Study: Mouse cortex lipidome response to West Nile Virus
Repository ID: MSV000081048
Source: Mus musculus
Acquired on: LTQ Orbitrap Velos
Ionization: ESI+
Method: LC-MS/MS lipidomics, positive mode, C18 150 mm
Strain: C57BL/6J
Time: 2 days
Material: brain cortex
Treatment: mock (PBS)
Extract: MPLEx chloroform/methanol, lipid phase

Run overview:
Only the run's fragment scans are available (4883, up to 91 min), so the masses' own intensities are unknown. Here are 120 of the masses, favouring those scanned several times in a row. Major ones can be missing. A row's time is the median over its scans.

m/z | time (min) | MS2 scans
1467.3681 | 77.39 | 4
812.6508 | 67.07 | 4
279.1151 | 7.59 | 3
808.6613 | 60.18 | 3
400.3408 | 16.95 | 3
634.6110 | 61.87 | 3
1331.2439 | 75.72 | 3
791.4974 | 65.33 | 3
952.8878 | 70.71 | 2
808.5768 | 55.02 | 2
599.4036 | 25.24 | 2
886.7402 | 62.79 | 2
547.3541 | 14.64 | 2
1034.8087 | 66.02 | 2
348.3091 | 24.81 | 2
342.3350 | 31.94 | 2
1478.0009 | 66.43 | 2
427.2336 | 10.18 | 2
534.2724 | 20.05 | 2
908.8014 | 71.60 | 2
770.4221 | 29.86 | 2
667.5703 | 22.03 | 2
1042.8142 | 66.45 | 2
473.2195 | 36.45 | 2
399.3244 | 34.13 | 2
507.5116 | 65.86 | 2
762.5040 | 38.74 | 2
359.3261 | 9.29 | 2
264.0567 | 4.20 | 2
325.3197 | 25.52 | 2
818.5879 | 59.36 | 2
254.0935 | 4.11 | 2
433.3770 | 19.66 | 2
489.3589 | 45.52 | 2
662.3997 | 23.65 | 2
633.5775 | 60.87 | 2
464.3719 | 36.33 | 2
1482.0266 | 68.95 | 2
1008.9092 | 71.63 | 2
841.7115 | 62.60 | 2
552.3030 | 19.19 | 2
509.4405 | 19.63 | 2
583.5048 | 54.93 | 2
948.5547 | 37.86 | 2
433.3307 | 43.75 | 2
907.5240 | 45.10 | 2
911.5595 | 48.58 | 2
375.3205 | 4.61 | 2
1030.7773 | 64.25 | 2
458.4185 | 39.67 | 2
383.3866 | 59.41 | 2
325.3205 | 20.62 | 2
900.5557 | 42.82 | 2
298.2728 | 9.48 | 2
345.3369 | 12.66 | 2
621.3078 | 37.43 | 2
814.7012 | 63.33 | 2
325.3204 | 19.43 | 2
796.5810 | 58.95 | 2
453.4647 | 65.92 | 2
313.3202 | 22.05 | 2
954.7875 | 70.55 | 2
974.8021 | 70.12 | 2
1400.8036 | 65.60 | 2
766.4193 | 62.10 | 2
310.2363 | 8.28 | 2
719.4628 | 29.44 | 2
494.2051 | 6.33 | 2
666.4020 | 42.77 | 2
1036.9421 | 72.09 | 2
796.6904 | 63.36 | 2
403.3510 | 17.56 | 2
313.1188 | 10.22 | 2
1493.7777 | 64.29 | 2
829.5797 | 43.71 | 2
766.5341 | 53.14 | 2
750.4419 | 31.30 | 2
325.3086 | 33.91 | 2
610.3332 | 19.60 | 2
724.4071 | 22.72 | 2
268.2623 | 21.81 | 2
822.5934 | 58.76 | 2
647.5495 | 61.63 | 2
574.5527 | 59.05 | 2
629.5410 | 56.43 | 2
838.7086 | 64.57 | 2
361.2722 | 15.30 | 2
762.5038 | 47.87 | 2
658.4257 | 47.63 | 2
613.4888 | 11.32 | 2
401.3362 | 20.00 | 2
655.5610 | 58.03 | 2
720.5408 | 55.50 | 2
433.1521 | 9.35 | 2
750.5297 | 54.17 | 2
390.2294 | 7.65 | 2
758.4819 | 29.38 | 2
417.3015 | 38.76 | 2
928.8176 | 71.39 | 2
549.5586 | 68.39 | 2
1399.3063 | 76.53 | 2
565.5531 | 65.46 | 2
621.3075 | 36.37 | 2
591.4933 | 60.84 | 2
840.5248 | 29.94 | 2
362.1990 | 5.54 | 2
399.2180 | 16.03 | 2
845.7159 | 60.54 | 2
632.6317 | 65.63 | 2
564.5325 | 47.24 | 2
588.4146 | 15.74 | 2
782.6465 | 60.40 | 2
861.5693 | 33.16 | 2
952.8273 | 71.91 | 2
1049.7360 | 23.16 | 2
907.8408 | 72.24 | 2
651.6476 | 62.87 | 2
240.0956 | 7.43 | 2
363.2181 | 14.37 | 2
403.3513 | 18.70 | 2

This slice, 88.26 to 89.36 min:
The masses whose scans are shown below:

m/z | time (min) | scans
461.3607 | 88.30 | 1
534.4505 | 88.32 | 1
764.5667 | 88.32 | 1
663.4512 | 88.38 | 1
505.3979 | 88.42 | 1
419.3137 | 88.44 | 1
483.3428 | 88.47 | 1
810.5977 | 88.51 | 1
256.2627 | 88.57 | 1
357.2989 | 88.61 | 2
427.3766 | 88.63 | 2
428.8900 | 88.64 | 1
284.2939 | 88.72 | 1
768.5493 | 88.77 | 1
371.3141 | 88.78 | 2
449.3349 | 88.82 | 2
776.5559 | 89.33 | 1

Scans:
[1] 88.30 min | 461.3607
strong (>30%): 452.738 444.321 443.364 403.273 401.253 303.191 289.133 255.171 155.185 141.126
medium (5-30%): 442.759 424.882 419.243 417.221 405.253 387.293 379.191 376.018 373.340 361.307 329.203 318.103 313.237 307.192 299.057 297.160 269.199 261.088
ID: Best ion formula, uncertain: C29H49O4+. This scan alone may not settle the call. Some main peaks are unassigned, so the spectrum may be mixed.

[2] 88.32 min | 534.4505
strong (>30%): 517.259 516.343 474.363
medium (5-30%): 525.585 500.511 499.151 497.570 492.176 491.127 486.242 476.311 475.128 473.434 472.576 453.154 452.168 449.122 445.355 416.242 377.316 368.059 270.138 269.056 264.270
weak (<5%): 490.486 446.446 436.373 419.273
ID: Best ion formula, uncertain: C33H60NO4+. This scan alone may not settle the call. Some main peaks are unassigned, so the spectrum may be mixed.

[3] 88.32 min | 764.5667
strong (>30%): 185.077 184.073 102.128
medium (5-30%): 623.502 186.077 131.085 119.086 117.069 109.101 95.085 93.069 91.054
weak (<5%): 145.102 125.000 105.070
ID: Fragments with one fitting formula: 131.085 C10H11+, 119.086 C9H11+, 117.069 C9H9+, 109.101 C8H13+, 102.128 C6H16N+, 95.085 C7H11+, 93.069 C7H9+, 91.054 C7H7+. No confident formula. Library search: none.

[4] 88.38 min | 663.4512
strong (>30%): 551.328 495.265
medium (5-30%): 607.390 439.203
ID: [M+H]+ of C42H63O4P, probably Tris(2,4-di-tert-butylphenyl)phosphate, CC(C)(C)c1ccc(OP(=O)(Oc2ccc(C(C)(C)C)cc2C(C)(C)C)Oc2ccc(C(C)(C)C)cc2C(C)(C)C)c(C(C)(C)C)c1. (p = 0.80). Likely class: Organic phosphoric acids and derivatives.
Structure candidates for C42H63O4P [M+H]+, most likely first: Tris(2,4-di-tert-butylphenyl)phosphate, CC(C)(C)c1ccc(OP(=O)(Oc2ccc(C(C)(C)C)cc2C(C)(C)C)Oc2ccc(C(C)(C)C)cc2C(C)(C)C)c(C(C)(C)C)c1, p=0.80; tris(3,5-ditert-butylphenyl) phosphate, CC(C)(C)c1cc(OP(=O)(Oc2cc(C(C)(C)C)cc(C(C)(C)C)c2)Oc2cc(C(C)(C)C)cc(C(C)(C)C)c2)cc(C(C)(C)C)c1, p=0.04; none of these, p=0.16
Peak assignments: 439.203: C26H32O4P+; 495.265: C30H40O4P+; 551.328: C34H48O4P+; 607.390: C38H56O4P+ (C4H8 lost)

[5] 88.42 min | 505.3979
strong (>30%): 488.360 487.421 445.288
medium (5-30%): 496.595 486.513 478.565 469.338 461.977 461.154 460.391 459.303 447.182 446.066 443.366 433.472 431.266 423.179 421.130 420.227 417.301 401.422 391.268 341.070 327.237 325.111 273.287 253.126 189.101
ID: Best ion formula, uncertain: C30H53N2O4+. This scan alone may not settle the call. Some main peaks are unassigned, so the spectrum may be mixed.

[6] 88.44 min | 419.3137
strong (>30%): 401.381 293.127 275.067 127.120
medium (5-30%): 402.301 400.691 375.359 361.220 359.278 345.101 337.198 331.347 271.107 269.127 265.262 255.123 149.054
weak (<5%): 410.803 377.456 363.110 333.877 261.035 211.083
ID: Composition C26H43O4+; not identified further. This scan alone may not settle the call. Some main peaks are unassigned, so the spectrum may be mixed.

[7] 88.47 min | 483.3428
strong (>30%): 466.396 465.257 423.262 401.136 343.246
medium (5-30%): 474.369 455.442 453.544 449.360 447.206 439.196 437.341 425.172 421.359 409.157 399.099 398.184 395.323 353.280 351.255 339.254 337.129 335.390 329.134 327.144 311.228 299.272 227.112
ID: Best ion formula, uncertain: C29H48NaO4+. This ion alone may not settle the call.

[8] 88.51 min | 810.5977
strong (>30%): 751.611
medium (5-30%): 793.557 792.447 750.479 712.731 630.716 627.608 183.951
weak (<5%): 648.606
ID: Best ion formula, uncertain: C46H85NO8P+.

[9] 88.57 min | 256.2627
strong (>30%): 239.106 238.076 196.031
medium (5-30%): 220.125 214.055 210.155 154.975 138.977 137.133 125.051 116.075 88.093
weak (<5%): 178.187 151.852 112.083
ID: Best ion formula, uncertain: C16H34NO+. This scan alone may not settle the call. Some main peaks are unassigned, so the spectrum may be mixed.

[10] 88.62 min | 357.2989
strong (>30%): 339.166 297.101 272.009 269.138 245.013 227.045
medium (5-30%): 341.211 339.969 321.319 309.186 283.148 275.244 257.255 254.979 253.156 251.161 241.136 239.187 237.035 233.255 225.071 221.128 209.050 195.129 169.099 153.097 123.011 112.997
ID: Best ion formula, uncertain: C21H41O4+. This scan alone may not settle the call. Some main peaks are unassigned, so the spectrum may be mixed.

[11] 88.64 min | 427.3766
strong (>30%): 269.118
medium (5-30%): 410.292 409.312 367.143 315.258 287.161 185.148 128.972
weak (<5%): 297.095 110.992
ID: Composition C26H51O4+; not identified further. This scan alone may not settle the call. Some main peaks are unassigned, so the spectrum may be mixed.

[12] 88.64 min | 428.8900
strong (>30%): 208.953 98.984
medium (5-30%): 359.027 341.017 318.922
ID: Composition C9H16Cl6O4P+; not identified further.

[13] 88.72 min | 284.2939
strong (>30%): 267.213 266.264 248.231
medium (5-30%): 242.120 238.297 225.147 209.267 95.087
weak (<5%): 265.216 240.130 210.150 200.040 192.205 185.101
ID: Best ion formula, uncertain: C18H38NO+.

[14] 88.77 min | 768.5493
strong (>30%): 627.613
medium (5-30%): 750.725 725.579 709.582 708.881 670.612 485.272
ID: Best ion formula, uncertain: C43H79NO8P+.

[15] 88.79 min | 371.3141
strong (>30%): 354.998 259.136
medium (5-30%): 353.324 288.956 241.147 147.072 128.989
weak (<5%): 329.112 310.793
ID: Composition C22H43O4+; not identified further. This scan alone may not settle the call. Some main peaks are unassigned, so the spectrum may be mixed.

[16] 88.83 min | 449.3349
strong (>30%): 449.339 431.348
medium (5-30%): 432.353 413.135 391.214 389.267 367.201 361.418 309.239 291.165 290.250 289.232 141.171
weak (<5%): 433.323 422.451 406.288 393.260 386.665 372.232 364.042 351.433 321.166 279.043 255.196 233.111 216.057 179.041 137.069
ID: Best ion formula, uncertain: C26H45N2O4+. This scan alone may not settle the call.

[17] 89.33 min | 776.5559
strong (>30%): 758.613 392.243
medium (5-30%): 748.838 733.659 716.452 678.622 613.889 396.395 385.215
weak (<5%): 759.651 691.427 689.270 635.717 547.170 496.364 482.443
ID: Best ion formula, uncertain: C45H79NO7P+.

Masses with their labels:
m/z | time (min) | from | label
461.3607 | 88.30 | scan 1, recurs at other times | tentatively C29H49O4+ (the spectrum may be mixed) (perhaps background, or a peak's tail)
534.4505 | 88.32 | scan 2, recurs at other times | tentatively C33H60NO4+ (the spectrum may be mixed) (perhaps background, or a peak's tail)
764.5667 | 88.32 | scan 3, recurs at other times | not assigned (perhaps background, or a peak's tail)
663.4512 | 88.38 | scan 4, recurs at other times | likely Tris(2,4-di-tert-butylphenyl)phosphate, C42H63O4P [M+H]+, usually a lab contaminant (perhaps background, or a peak's tail)
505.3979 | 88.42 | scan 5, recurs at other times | tentatively C30H53N2O4+ (the spectrum may be mixed) (perhaps background, or a peak's tail)
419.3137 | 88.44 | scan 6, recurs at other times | probably C26H43O4+ (the spectrum may be mixed) (perhaps background, or a peak's tail)
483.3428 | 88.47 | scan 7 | tentatively C29H48NaO4+
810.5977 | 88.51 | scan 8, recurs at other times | tentatively C46H85NO8P+ (perhaps background, or a peak's tail)
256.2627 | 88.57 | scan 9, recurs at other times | tentatively C16H34NO+ (the spectrum may be mixed) (perhaps background, or a peak's tail)
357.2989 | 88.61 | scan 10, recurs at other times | tentatively C21H41O4+ (the spectrum may be mixed) (perhaps background, or a peak's tail)
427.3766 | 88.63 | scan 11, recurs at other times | probably C26H51O4+ (the spectrum may be mixed) (perhaps background, or a peak's tail)
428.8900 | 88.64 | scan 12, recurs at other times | probably C9H16Cl6O4P+ (perhaps background, or a peak's tail)
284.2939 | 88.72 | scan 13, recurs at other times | tentatively C18H38NO+ (perhaps background, or a peak's tail)
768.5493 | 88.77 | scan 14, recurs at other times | tentatively C43H79NO8P+ (perhaps background, or a peak's tail)
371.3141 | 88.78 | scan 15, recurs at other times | probably C22H43O4+ (the spectrum may be mixed) (perhaps background, or a peak's tail)
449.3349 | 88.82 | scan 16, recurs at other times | tentatively C26H45N2O4+ (perhaps background, or a peak's tail)
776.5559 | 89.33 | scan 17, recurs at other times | tentatively C45H79NO7P+ (perhaps background, or a peak's tail)